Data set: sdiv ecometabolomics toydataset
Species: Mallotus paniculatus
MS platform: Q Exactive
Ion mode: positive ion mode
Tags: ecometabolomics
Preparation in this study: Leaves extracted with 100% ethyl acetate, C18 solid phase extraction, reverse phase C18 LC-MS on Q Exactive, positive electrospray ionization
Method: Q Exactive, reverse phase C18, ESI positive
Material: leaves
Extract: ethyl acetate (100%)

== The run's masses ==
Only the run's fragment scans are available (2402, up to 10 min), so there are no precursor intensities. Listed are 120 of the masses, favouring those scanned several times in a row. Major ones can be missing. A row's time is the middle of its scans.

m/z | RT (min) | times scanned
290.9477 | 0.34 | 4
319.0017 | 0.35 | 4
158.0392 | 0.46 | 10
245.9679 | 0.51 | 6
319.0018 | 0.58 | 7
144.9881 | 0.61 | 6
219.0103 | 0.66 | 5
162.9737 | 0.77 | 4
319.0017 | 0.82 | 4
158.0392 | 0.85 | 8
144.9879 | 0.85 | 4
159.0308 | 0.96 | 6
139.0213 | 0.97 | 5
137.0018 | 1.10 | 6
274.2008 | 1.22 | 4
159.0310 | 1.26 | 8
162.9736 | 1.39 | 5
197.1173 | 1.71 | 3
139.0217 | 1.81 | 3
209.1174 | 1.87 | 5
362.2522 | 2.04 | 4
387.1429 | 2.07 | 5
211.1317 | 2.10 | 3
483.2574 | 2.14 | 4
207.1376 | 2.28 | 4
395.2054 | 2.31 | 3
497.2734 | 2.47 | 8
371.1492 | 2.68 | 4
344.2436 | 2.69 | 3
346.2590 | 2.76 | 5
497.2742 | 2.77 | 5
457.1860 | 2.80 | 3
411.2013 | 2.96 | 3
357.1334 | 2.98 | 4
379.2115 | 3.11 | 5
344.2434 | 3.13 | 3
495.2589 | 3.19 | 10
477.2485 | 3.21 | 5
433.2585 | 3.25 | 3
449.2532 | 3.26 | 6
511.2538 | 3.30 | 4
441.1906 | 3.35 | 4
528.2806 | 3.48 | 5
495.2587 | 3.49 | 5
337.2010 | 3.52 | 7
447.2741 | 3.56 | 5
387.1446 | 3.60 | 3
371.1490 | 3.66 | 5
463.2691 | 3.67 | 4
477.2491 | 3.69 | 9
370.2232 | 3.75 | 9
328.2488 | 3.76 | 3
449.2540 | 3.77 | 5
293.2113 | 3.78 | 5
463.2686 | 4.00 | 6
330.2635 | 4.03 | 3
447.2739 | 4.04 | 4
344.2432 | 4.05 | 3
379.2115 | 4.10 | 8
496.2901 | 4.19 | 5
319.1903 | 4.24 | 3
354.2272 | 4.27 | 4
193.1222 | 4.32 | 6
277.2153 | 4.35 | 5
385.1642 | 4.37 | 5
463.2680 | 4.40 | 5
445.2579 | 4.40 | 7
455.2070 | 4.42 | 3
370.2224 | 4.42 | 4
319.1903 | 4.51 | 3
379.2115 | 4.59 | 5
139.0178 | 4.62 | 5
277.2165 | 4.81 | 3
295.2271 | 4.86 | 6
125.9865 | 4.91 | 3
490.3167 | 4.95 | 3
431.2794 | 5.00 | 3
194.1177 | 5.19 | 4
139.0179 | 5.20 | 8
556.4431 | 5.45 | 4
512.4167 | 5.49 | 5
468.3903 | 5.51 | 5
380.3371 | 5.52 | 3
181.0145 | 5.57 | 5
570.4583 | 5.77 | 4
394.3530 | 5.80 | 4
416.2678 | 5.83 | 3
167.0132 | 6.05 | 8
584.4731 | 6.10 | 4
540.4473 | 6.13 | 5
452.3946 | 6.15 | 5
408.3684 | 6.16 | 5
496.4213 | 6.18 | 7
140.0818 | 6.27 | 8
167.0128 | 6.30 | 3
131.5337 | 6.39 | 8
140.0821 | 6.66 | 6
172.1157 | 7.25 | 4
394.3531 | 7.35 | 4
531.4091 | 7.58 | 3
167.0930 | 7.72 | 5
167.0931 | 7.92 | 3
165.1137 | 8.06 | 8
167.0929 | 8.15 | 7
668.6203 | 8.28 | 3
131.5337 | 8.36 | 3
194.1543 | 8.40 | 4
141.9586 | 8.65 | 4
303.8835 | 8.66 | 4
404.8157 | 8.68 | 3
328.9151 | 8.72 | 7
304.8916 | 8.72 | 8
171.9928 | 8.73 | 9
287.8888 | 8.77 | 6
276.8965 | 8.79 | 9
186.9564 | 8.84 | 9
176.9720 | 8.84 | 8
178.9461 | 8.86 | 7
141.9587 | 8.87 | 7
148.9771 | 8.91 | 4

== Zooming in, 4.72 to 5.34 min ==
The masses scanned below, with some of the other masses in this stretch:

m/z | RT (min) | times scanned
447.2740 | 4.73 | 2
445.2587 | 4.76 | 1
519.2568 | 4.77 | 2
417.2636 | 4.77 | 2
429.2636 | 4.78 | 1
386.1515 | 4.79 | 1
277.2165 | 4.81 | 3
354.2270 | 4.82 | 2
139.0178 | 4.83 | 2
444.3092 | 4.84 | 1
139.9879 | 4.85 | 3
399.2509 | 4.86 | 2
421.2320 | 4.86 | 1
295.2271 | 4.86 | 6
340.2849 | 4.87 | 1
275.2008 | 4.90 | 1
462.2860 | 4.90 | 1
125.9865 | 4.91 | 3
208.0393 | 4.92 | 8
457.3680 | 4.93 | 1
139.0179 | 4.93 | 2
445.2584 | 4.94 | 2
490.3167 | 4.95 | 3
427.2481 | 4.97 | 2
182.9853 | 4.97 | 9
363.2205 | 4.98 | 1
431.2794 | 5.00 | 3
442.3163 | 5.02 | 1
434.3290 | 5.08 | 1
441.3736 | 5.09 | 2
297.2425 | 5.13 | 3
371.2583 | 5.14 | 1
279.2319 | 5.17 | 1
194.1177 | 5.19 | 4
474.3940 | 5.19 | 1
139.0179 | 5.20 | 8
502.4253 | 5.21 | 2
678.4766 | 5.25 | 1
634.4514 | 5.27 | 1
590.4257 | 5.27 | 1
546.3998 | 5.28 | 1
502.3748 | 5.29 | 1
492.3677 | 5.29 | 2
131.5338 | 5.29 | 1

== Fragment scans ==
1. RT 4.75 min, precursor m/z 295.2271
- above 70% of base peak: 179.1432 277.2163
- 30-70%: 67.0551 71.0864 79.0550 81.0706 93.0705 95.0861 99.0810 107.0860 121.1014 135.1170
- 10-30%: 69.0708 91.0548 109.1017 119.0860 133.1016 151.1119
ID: Tentatively the lipid FA 18:3;O (C18H30O3, [M+H]+). (p = 0.54).
Peak formulas, by exact mass:
- 277.2163 = C18H29O2+
- 179.1432 = C12H19O+
- 151.1119 = C10H15O+
- 135.1170 = C10H15+
- 133.1016 = C10H13+
- 121.1014 = C9H13+
- 119.0860 = C9H11+
- 109.1017 = C8H13+
- 107.0860 = C8H11+
- 99.0810 = C6H11O+
- 95.0861 = C7H11+
- 93.0705 = C7H9+
- 91.0548 = C7H7+
- 81.0706 = C6H9+
- 79.0550 = C6H7+
- 71.0864 = C5H11+
- 69.0708 = C5H9+
- 67.0551 = C5H7+

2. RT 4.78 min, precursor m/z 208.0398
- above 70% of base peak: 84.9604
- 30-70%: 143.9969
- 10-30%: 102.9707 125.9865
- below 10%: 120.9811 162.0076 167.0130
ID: Reads as calcium adduct ion (CaC7H10N3O2+). (p = 0.80)

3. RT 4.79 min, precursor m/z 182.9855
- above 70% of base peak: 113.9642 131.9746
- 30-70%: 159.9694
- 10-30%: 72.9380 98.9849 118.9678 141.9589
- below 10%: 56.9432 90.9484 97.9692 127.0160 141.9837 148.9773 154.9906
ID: Likely inorganic or metal-containing ion. (p = 0.80)

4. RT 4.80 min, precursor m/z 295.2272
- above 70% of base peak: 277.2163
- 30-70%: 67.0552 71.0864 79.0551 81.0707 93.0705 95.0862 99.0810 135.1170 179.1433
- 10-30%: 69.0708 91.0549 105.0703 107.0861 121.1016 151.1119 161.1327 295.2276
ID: Tentatively the lipid FA 18:3;O (C18H30O3, [M+H]+). (p = 0.54).
Peak formulas, by exact mass:
- 295.2276 = C18H31O3+ precursor
- 277.2163 = C18H29O2+
- 179.1433 = C12H19O+
- 161.1327 = C12H17+
- 151.1119 = C10H15O+
- 135.1170 = C10H15+
- 121.1016 = C9H13+
- 107.0861 = C8H11+
- 105.0703 = C8H9+
- 99.0810 = C6H11O+
- 95.0862 = C7H11+
- 93.0705 = C7H9+
- 91.0549 = C7H7+
- 81.0707 = C6H9+
- 79.0551 = C6H7+
- 71.0864 = C5H11+
- 69.0708 = C5H9+
- 67.0552 = C5H7+

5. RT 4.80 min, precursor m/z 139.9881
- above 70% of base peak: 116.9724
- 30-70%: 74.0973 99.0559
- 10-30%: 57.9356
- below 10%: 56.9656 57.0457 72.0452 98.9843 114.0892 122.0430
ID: Likely inorganic or metal-containing ion. A better scan would help confirm this. (p = 0.77)

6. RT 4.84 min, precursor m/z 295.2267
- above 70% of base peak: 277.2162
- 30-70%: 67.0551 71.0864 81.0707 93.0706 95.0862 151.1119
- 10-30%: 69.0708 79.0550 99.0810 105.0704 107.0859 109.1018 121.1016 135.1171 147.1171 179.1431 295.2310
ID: Composition C18H31O3+; not identified further. (p = 1.00).
Peak formulas, by exact mass:
- 295.2310 = C18H31O3+ precursor
- 277.2162 = C18H29O2+
- 179.1431 = C12H19O+
- 151.1119 = C10H15O+
- 147.1171 = C11H15+
- 135.1171 = C10H15+
- 121.1016 = C9H13+
- 109.1018 = C8H13+
- 107.0859 = C8H11+
- 105.0704 = C8H9+
- 99.0810 = C6H11O+
- 95.0862 = C7H11+
- 93.0706 = C7H9+
- 81.0707 = C6H9+
- 79.0550 = C6H7+
- 71.0864 = C5H11+
- 69.0708 = C5H9+
- 67.0551 = C5H7+

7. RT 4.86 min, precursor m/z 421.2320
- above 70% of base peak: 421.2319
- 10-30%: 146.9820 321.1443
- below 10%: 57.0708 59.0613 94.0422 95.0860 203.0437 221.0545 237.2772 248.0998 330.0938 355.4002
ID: Likely formula C18H39O7P ([M+Na]+, ion C18H39NaO7P+). (p = 0.98).
Structure candidates for C18H39O7P [M+Na]+, most likely first:
- Tri(butoxyethyl)phosphate, CCCCOCCOP(=O)(OCCOCCCC)OCCOCCCC (0.17)
- none of these (0.83)
Peak formulas, by exact mass:
- 421.2319 = C18H39NaO7P+ precursor
- 321.1443 = C12H27NaO6P+
- 221.0545 = C6H15NaO5P+
- 203.0437 = C6H13NaO4P+
- 146.9820 = C2H5NaO4P+
- 95.0860 = C7H11+
- 57.0708 = C4H9+

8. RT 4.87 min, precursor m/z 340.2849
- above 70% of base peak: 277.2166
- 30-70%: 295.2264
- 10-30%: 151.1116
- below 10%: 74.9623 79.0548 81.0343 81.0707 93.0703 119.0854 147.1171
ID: Composition C20H38NO3+; not identified further. (p = 1.00).
Structure candidates for C20H34O3 [M+NH4]+, most likely first:
- 11-(5-pentylfuran-2-yl)undecanoic acid, CCCCCc1ccc(CCCCCCCCCCC(=O)O)o1 (0.38)
- CCCc1oc(CCCCCCCCCCC(=O)O)c(C)c1C (0.05)
- ethyl 9-(5-pentylfuran-2-yl)nonanoate, CCCCCc1ccc(CCCCCCCCC(=O)OCC)o1 (0.04)
- none of these (0.53)
Peak formulas, by exact mass:
- 295.2264 = C18H31O3+
- 277.2166 = C18H29O2+
- 151.1116 = C10H15O+
- 147.1171 = C11H15+
- 119.0854 = C9H11+
- 93.0703 = C7H9+
- 81.0707 = C6H9+
- 81.0343 = C5H5O+
- 79.0548 = C6H7+

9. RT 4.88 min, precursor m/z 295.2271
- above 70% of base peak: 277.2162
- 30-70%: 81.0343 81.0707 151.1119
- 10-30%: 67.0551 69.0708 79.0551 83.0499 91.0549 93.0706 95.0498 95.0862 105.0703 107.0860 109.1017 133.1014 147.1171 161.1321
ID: Composition C18H31O3+; not identified further. (p = 1.00).
Peak formulas, by exact mass:
- 277.2162 = C18H29O2+
- 161.1321 = C12H17+
- 151.1119 = C10H15O+
- 147.1171 = C11H15+
- 133.1014 = C10H13+
- 109.1017 = C8H13+
- 107.0860 = C8H11+
- 105.0703 = C8H9+
- 95.0862 = C7H11+
- 95.0498 = C6H7O+
- 93.0706 = C7H9+
- 91.0549 = C7H7+
- 83.0499 = C5H7O+
- 81.0707 = C6H9+
- 81.0343 = C5H5O+
- 79.0551 = C6H7+
- 69.0708 = C5H9+
- 67.0551 = C5H7+

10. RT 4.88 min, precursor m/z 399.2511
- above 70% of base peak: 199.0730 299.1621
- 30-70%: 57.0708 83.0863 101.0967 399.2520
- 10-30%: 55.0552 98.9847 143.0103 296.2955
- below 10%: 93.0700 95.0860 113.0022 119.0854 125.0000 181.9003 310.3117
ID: Elutes with scan 7, and the two masses fit one molecule, C18H39O7P, as [M+Na]+ there and [M+H]+ here. Tri(butoxyethyl)phosphate, C18H39O7P, [M+H]+, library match (level 2). SMILES CCCCOCCOP(=O)(OCCOCCCC)OCCOCCCC No standard was run, so an isomer is possible.
Peak formulas, by exact mass:
- 399.2520 = C18H40O7P+ precursor
- 299.1621 = C12H28O6P+
- 199.0730 = C6H16O5P+
- 143.0103 = C2H8O5P+
- 125.0000 = C2H6O4P+
- 101.0967 = C6H13O+
- 98.9847 = H4O4P+
- 83.0863 = C6H11+
- 57.0708 = C4H9+
- 55.0552 = C4H7+

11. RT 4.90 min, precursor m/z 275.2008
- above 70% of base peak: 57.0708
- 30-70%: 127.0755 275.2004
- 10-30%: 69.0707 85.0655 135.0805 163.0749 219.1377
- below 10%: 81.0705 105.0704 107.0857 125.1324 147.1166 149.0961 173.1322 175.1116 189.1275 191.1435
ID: Composition C18H27O2+; not identified further. (p = 0.98).
Peak formulas, by exact mass:
- 275.2004 = C18H27O2+ precursor
- 219.1377 = C14H19O2+
- 189.1275 = C13H17O+
- 175.1116 = C12H15O+
- 163.0749 = C10H11O2+
- 147.1166 = C11H15+
- 135.0805 = C9H11O+
- 127.0755 = C7H11O2+
- 105.0704 = C8H9+
- 85.0655 = C5H9O+
- 81.0705 = C6H9+
- 69.0707 = C5H9+
- 57.0708 = C4H9+

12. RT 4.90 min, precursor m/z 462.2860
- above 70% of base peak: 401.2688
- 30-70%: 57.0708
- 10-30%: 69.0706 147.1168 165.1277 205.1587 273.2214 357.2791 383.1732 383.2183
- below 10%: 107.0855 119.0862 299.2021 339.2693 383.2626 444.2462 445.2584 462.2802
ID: Ion formula probably C26H40NO6+. (p = 0.61).
Peak formulas, by exact mass:
- 445.2584 = C26H37O6+
- 401.2688 = C25H37O4+
- 357.2791 = C24H37O2+
- 339.2693 = C24H35O+
- 299.2021 = C20H27O2+
- 273.2214 = C19H29O+
- 205.1587 = C14H21O+
- 165.1277 = C11H17O+
- 147.1168 = C11H15+
- 119.0862 = C9H11+
- 107.0855 = C8H11+
- 69.0706 = C5H9+
- 57.0708 = C4H9+

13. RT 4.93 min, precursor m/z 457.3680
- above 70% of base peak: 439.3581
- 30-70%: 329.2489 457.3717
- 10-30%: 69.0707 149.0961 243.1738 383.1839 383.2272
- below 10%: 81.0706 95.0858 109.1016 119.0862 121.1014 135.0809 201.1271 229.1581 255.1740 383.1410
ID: Composition C30H49O3+; not identified further. (p = 1.00).
Peak formulas, by exact mass:
- 457.3717 = C30H49O3+ precursor
- 439.3581 = C30H47O2+
- 329.2489 = C22H33O2+
- 255.1740 = C18H23O+
- 243.1738 = C17H23O+
- 229.1581 = C16H21O+
- 201.1271 = C14H17O+
- 149.0961 = C10H13O+
- 135.0809 = C9H11O+
- 121.1014 = C9H13+
- 119.0862 = C9H11+
- 109.1016 = C8H13+
- 95.0858 = C7H11+
- 81.0706 = C6H9+
- 69.0707 = C5H9+

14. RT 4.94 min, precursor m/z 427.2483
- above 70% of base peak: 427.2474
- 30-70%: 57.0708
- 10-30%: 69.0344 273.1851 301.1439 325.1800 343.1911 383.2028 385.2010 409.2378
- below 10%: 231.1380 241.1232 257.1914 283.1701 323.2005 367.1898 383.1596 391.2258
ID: Ion formula probably C26H35O5+. (p = 0.81).
Peak formulas, by exact mass:
- 427.2474 = C26H35O5+ precursor
- 409.2378 = C26H33O4+
- 391.2258 = C26H31O3+
- 385.2010 = C23H29O5+
- 367.1898 = C23H27O4+
- 343.1911 = C21H27O4+
- 325.1800 = C21H25O3+
- 323.2005 = C22H27O2+
- 301.1439 = C18H21O4+
- 283.1701 = C19H23O2+
- 273.1851 = C18H25O2+
- 257.1914 = C18H25O+
- 241.1232 = C16H17O2+
- 231.1380 = C15H19O2+
- 69.0344 = C4H5O+
- 57.0708 = C4H9+

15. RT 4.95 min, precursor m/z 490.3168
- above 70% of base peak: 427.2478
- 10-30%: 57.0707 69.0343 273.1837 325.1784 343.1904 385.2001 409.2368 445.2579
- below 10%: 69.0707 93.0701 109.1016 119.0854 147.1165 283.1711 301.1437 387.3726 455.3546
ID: Ion formula probably C28H44NO6+. (p = 0.79).
Peak formulas, by exact mass:
- 445.2579 = C26H37O6+
- 427.2478 = C26H35O5+
- 409.2368 = C26H33O4+
- 343.1904 = C21H27O4+
- 301.1437 = C18H21O4+
- 147.1165 = C11H15+
- 119.0854 = C9H11+
- 69.0343 = C4H5O+
- 57.0707 = C4H9+

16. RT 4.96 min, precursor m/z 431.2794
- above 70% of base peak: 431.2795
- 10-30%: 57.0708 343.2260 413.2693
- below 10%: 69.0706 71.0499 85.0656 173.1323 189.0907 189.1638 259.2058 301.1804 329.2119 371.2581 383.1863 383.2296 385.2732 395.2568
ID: Composition C26H39O5+; not identified further. (p = 1.00).
Peak formulas, by exact mass:
- 431.2795 = C26H39O5+ precursor
- 413.2693 = C26H37O4+
- 395.2568 = C26H35O3+
- 385.2732 = C25H37O3+
- 371.2581 = C24H35O3+
- 343.2260 = C22H31O3+
- 329.2119 = C21H29O3+
- 301.1804 = C19H25O3+
- 259.2058 = C18H27O+
- 189.1638 = C14H21+
- 189.0907 = C12H13O2+
- 173.1323 = C13H17+
- 85.0656 = C5H9O+
- 71.0499 = C4H7O+
- 69.0706 = C5H9+
- 57.0708 = C4H9+

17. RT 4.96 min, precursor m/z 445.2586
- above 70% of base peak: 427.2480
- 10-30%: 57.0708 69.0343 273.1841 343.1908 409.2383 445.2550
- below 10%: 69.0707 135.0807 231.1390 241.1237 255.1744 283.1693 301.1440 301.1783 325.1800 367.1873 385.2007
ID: Ion formula probably C26H37O6+. (p = 0.81).
Peak formulas, by exact mass:
- 445.2550 = C26H37O6+ precursor
- 427.2480 = C26H35O5+
- 409.2383 = C26H33O4+
- 385.2007 = C23H29O5+
- 343.1908 = C21H27O4+
- 325.1800 = C21H25O3+
- 301.1440 = C18H21O4+
- 283.1693 = C19H23O2+
- 273.1841 = C18H25O2+
- 255.1744 = C18H23O+
- 241.1237 = C16H17O2+
- 231.1390 = C15H19O2+
- 69.0707 = C5H9+
- 69.0343 = C4H5O+
- 57.0708 = C4H9+

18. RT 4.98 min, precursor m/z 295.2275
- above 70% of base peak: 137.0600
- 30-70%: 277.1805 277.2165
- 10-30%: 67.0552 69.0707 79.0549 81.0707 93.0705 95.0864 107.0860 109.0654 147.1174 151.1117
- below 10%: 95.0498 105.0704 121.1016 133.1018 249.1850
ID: Composition C18H31O3+; not identified further. (p = 1.00).
Peak formulas, by exact mass:
- 277.2165 = C18H29O2+
- 249.1850 = C16H25O2+
- 151.1117 = C10H15O+
- 147.1174 = C11H15+
- 137.0600 = C8H9O2+
- 133.1018 = C10H13+
- 121.1016 = C9H13+
- 109.0654 = C7H9O+
- 107.0860 = C8H11+
- 105.0704 = C8H9+
- 95.0864 = C7H11+
- 95.0498 = C6H7O+
- 93.0705 = C7H9+
- 81.0707 = C6H9+
- 79.0549 = C6H7+
- 69.0707 = C5H9+
- 67.0552 = C5H7+

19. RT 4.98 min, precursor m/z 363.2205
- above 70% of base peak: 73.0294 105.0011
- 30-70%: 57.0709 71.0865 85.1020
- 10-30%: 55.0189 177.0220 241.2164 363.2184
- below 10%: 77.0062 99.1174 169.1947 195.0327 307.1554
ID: Ion formula probably C18H35O5S+. (p = 0.80).
Structure candidates for C18H34O5S [M+H]+, most likely first:
- CCCCCCCCCCCCOC(=O)CCS(=O)CCC(=O)O (in silico) (0.17)
- none of these (0.83)
Peak formulas, by exact mass:
- 363.2184 = C18H35O5S+ precursor
- 241.2164 = C15H29O2+
- 177.0220 = C6H9O4S+
- 169.1947 = C12H25+
- 105.0011 = C3H5O2S+
- 99.1174 = C7H15+
- 85.1020 = C6H13+
- 77.0062 = C2H5OS+
- 73.0294 = C3H5O2+
- 71.0865 = C5H11+
- 57.0709 = C4H9+
- 55.0189 = C3H3O+

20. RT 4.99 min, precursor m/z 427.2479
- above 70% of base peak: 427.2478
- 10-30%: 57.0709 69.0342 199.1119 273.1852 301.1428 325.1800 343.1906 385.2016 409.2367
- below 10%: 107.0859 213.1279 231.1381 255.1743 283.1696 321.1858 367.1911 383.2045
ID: Ion formula probably C26H35O5+. (p = 0.81).
Peak formulas, by exact mass:
- 427.2478 = C26H35O5+ precursor
- 409.2367 = C26H33O4+
- 385.2016 = C23H29O5+
- 367.1911 = C23H27O4+
- 343.1906 = C21H27O4+
- 325.1800 = C21H25O3+
- 321.1858 = C22H25O2+
- 301.1428 = C18H21O4+
- 283.1696 = C19H23O2+
- 273.1852 = C18H25O2+
- 255.1743 = C18H23O+
- 231.1381 = C15H19O2+
- 213.1279 = C15H17O+
- 199.1119 = C14H15O+
- 107.0859 = C8H11+
- 69.0342 = C4H5O+
- 57.0709 = C4H9+

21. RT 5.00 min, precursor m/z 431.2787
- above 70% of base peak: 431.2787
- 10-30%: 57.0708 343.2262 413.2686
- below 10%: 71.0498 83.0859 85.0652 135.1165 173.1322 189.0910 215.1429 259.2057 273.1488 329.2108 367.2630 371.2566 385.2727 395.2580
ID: Composition C26H39O5+; not identified further. (p = 1.00).
Peak formulas, by exact mass:
- 431.2787 = C26H39O5+ precursor
- 413.2686 = C26H37O4+
- 395.2580 = C26H35O3+
- 385.2727 = C25H37O3+
- 367.2630 = C25H35O2+
- 343.2262 = C22H31O3+
- 329.2108 = C21H29O3+
- 273.1488 = C17H21O3+
- 259.2057 = C18H27O+
- 215.1429 = C15H19O+
- 189.0910 = C12H13O2+
- 173.1322 = C13H17+
- 135.1165 = C10H15+
- 85.0652 = C5H9O+
- 83.0859 = C6H11+
- 71.0498 = C4H7O+
- 57.0708 = C4H9+

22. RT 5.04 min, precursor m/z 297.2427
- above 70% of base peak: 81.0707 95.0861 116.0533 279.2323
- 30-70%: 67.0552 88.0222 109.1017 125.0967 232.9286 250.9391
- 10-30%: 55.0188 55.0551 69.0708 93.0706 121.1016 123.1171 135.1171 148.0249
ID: Composition C18H33O3+; not identified further. (p = 1.00).
Peak formulas, by exact mass:
- 279.2323 = C18H31O2+
- 135.1171 = C10H15+
- 125.0967 = C8H13O+
- 123.1171 = C9H15+
- 121.1016 = C9H13+
- 109.1017 = C8H13+
- 95.0861 = C7H11+
- 93.0706 = C7H9+
- 81.0707 = C6H9+
- 69.0708 = C5H9+
- 67.0552 = C5H7+
- 55.0551 = C4H7+
- 55.0188 = C3H3O+

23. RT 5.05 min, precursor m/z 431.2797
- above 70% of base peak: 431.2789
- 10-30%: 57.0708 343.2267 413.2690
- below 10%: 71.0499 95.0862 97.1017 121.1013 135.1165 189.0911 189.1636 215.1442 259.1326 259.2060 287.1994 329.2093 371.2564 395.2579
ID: Likely formula C26H38O5 ([M+H]+, ion C26H39O5+). (p = 0.91).
Peak formulas, by exact mass:
- 431.2789 = C26H39O5+ precursor
- 413.2690 = C26H37O4+
- 395.2579 = C26H35O3+
- 343.2267 = C22H31O3+
- 259.2060 = C18H27O+
- 259.1326 = C16H19O3+
- 215.1442 = C15H19O+
- 189.1636 = C14H21+
- 189.0911 = C12H13O2+
- 135.1165 = C10H15+
- 121.1013 = C9H13+
- 97.1017 = C7H13+
- 95.0862 = C7H11+
- 71.0499 = C4H7O+
- 57.0708 = C4H9+

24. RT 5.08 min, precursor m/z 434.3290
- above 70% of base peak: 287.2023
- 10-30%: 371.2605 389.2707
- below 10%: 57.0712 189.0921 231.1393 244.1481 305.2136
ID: Neutral losses: C2H7N to 389.2707. Tentative formulas, best first: C26H44NO4+, score 0.27.

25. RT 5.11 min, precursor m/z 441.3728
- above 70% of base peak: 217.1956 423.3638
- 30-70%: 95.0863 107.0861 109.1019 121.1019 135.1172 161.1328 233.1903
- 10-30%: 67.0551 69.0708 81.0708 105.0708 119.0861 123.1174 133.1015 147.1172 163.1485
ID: Likely formula C30H48O2 ([M+H]+, ion C30H49O2+). (p = 0.82).
Peak formulas, by exact mass:
- 423.3638 = C30H47O+
- 233.1903 = C16H25O+
- 217.1956 = C16H25+
- 163.1485 = C12H19+
- 161.1328 = C12H17+
- 147.1172 = C11H15+
- 135.1172 = C10H15+
- 133.1015 = C10H13+
- 123.1174 = C9H15+
- 121.1019 = C9H13+
- 119.0861 = C9H11+
- 109.1019 = C8H13+
- 107.0861 = C8H11+
- 105.0708 = C8H9+
- 95.0863 = C7H11+
- 81.0708 = C6H9+
- 69.0708 = C5H9+
- 67.0551 = C5H7+

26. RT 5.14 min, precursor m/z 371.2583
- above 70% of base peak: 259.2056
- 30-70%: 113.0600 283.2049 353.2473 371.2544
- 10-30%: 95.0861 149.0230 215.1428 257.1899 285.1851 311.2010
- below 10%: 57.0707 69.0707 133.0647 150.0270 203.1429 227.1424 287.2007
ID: Composition C24H35O3+; not identified further. (p = 0.97).
Peak formulas, by exact mass:
- 353.2473 = C24H33O2+
- 311.2010 = C21H27O2+
- 287.2007 = C19H27O2+
- 285.1851 = C19H25O2+
- 283.2049 = C20H27O+
- 259.2056 = C18H27O+
- 257.1899 = C18H25O+
- 227.1424 = C16H19O+
- 215.1428 = C15H19O+
- 203.1429 = C14H19O+
- 149.0230 = C8H5O3+
- 133.0647 = C9H9O+
- 113.0600 = C6H9O2+
- 95.0861 = C7H11+
- 69.0707 = C5H9+
- 57.0707 = C4H9+

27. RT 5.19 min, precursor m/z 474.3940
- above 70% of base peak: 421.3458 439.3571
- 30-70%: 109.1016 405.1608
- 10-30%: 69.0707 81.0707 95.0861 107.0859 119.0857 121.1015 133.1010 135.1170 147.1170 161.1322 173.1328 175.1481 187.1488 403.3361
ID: Likely formula C30H48O3 ([M+NH4]+, ion C30H52NO3+). (p = 0.96).
Structure candidates for C30H48O3 [M+NH4]+, most likely first:
- Lucidadiol, CC(=CCCC(C)C1CCC2(C)C3=C(CCC12C)C1(C)CCC(O)C(C)(C)C1CC3=O)CO (0.33)
- CC(C)=CCCC(C)(O)C1CCC2(C)C3CC=C4C(CCC(O)C4(C)C)C3(C)C(=O)CC12C (0.18)
- none of these (0.49)
Peak formulas, by exact mass:
- 439.3571 = C30H47O2+
- 421.3458 = C30H45O+
- 403.3361 = C30H43+
- 187.1488 = C14H19+
- 175.1481 = C13H19+
- 173.1328 = C13H17+
- 161.1322 = C12H17+
- 147.1170 = C11H15+
- 135.1170 = C10H15+
- 133.1010 = C10H13+
- 121.1015 = C9H13+
- 119.0857 = C9H11+
- 109.1016 = C8H13+
- 107.0859 = C8H11+
- 95.0861 = C7H11+
- 81.0707 = C6H9+
- 69.0707 = C5H9+

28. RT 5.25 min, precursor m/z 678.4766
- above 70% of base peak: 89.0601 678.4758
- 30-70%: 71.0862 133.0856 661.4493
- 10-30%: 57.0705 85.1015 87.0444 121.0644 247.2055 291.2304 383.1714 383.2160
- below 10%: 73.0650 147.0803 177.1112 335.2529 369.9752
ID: Likely formula C35H64O11 ([M+NH4]+, ion C35H68NO11+). (p = 0.95).
Structure candidates for C35H64O11 [M+NH4]+, most likely first:
- CCCCCCCCCc1ccc(OCCOCCOCCOCCOCCOCCOCCOCCOCCOCCO)cc1 (0.29)
- CCCCCCC(C)(C)c1ccc(OCCOCCOCCOCCOCCOCCOCCOCCOCCOCCO)cc1 (0.14)
- CC(C)C(C)CC(C)(C)c1ccc(OCCOCCOCCOCCOCCOCCOCCOCCOCCOCCO)cc1 (0.06)
- CC(C)CCCCCCc1ccc(OCCOCCOCCOCCOCCOCCOCCOCCOCCOCCO)cc1 (0.03)
- none of these (0.48)
Peak formulas, by exact mass:
- 678.4758 = C35H68NO11+ precursor
- 247.2055 = C17H27O+
- 147.0803 = C10H11O+
- 133.0856 = C6H13O3+
- 121.0644 = C8H9O+
- 89.0601 = C4H9O2+
- 87.0444 = C4H7O2+
- 85.1015 = C6H13+
- 73.0650 = C4H9O+
- 71.0862 = C5H11+
- 57.0705 = C4H9+

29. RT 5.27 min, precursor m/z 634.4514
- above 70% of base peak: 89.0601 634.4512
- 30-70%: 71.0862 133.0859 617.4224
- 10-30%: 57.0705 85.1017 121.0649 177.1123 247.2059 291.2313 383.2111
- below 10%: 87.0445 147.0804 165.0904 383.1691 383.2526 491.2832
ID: Tentatively Nonoxynol-9, CCCCCCCCCc1ccc(OCCOCCOCCOCCOCCOCCOCCOCCOCCO)cc1 (C33H60O10, [M+NH4]+). (p = 0.53).
Structure candidates for C33H60O10 [M+NH4]+, most likely first:
- Nonoxynol-9, CCCCCCCCCc1ccc(OCCOCCOCCOCCOCCOCCOCCOCCOCCO)cc1 (0.53)
- CCCCCCC(C)(C)c1ccc(OCCOCCOCCOCCOCCOCCOCCOCCOCCO)cc1 (0.08)
- CCC(C)CC(C)(CC)c1ccc(OCCOCCOCCOCCOCCOCCOCCOCCOCCO)cc1 (0.06)
- CCC(C)CCC(CC)c1ccc(OCCOCCOCCOCCOCCOCCOCCOCCOCCO)cc1 (0.06)
- none of these (0.27)
Peak formulas, by exact mass:
- 634.4512 = C33H64NO10+ precursor
- 291.2313 = C19H31O2+
- 247.2059 = C17H27O+
- 177.1123 = C8H17O4+
- 147.0804 = C10H11O+
- 133.0859 = C6H13O3+
- 121.0649 = C8H9O+
- 89.0601 = C4H9O2+
- 87.0445 = C4H7O2+
- 85.1017 = C6H13+
- 71.0862 = C5H11+
- 57.0705 = C4H9+

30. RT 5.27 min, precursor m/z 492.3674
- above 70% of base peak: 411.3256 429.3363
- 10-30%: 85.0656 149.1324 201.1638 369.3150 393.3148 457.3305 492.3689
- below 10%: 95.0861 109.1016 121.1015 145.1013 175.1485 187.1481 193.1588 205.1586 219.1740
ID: Composition C29H50NO5+; not identified further. (p = 1.00).
Peak formulas, by exact mass:
- 492.3689 = C29H50NO5+ precursor
- 457.3305 = C29H45O4+
- 429.3363 = C28H45O3+
- 411.3256 = C28H43O2+
- 393.3148 = C28H41O+
- 369.3150 = C26H41O+
- 219.1740 = C15H23O+
- 205.1586 = C14H21O+
- 201.1638 = C15H21+
- 193.1588 = C13H21O+
- 187.1481 = C14H19+
- 175.1485 = C13H19+
- 149.1324 = C11H17+
- 145.1013 = C11H13+
- 121.1015 = C9H13+
- 109.1016 = C8H13+
- 95.0861 = C7H11+
- 85.0656 = C5H9O+

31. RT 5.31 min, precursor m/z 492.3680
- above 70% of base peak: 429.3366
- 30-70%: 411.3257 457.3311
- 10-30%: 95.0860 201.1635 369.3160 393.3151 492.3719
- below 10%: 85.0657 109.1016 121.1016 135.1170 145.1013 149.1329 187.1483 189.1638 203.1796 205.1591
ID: Composition C29H50NO5+; not identified further. (p = 1.00).
Peak formulas, by exact mass:
- 492.3719 = C29H50NO5+ precursor
- 457.3311 = C29H45O4+
- 429.3366 = C28H45O3+
- 411.3257 = C28H43O2+
- 393.3151 = C28H41O+
- 369.3160 = C26H41O+
- 205.1591 = C14H21O+
- 203.1796 = C15H23+
- 201.1635 = C15H21+
- 189.1638 = C14H21+
- 187.1483 = C14H19+
- 149.1329 = C11H17+
- 145.1013 = C11H13+
- 135.1170 = C10H15+
- 121.1016 = C9H13+
- 109.1016 = C8H13+
- 95.0860 = C7H11+
- 85.0657 = C5H9O+

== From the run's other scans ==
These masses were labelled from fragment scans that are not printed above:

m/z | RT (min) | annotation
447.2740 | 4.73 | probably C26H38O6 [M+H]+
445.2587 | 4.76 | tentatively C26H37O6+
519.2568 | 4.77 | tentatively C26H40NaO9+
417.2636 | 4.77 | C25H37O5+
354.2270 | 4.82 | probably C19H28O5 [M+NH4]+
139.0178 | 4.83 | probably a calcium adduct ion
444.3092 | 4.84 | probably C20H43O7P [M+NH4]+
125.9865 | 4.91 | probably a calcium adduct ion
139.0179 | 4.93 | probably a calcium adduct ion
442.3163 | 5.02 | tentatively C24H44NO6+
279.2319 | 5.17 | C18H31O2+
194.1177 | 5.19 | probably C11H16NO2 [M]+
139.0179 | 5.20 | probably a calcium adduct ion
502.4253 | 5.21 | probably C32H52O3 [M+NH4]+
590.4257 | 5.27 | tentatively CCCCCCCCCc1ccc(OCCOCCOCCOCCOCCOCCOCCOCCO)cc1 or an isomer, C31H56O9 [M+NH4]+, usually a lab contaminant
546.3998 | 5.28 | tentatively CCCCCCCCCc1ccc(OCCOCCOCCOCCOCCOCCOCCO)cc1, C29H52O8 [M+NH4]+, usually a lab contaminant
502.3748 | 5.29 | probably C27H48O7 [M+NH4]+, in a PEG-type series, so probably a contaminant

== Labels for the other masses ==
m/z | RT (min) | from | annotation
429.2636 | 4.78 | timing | probably [M+H-H2O]+ of the molecule that gives 447.2740 (C26H38O6)
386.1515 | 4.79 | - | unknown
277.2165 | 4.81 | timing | probably [M+H-H2O]+ of the molecule that gives 295.2271 (tentatively FA 18:3;O)
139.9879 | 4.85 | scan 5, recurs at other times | probably an inorganic or metal-containing ion (perhaps background, or a peak's tail)
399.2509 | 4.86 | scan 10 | putatively Tri(butoxyethyl)phosphate, C18H39O7P [M+H]+, usually a lab contaminant
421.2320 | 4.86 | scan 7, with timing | probably [M+Na]+ of the molecule that gives 399.2509 (putatively Tri(butoxyethyl)phosphate), usually a lab contaminant
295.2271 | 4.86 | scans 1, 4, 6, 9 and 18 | tentatively FA 18:3;O, C18H30O3 [M+H]+
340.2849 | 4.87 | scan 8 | C20H38NO3+
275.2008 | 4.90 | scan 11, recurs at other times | C18H27O2+ (perhaps background, or a peak's tail)
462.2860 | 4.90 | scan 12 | tentatively C26H40NO6+
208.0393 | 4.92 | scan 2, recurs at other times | probably a calcium adduct ion (perhaps background, or a peak's tail)
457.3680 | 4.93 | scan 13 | C30H49O3+
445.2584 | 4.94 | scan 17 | tentatively C26H37O6+
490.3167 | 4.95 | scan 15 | tentatively C28H44NO6+
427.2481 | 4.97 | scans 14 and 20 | tentatively C26H35O5+
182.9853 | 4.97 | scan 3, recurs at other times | probably an inorganic or metal-containing ion (perhaps background, or a peak's tail)
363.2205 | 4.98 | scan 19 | tentatively C18H35O5S+
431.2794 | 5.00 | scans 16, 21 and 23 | probably C26H38O5 [M+H]+
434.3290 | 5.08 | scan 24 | unknown
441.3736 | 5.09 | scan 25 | probably C30H48O2 [M+H]+
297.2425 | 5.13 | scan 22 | C18H33O3+
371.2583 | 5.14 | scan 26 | C24H35O3+
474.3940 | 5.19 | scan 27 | probably C30H48O3 [M+NH4]+
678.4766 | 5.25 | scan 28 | probably C35H64O11 [M+NH4]+, in a PEG-type series, so probably a contaminant
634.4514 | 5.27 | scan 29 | tentatively Nonoxynol-9, C33H60O10 [M+NH4]+, usually a lab contaminant
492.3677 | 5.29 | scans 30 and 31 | C29H50NO5+
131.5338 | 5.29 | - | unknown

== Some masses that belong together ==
- At 4.73 min, 2 masses probably come from one molecule, C26H38O6: 447.2740 [M+H]+ and 429.2636 [M+H-H2O]+.
- At 4.86 min, 2 masses probably come from one molecule, putatively Tri(butoxyethyl)phosphate (C18H39O7P), usually a lab contaminant: 399.2509 [M+H]+ and 421.2320 [M+Na]+.
- At 4.86 min, 2 masses probably come from one molecule, tentatively FA 18:3;O (C18H30O3): 295.2271 [M+H]+ and 277.2165 [M+H-H2O]+.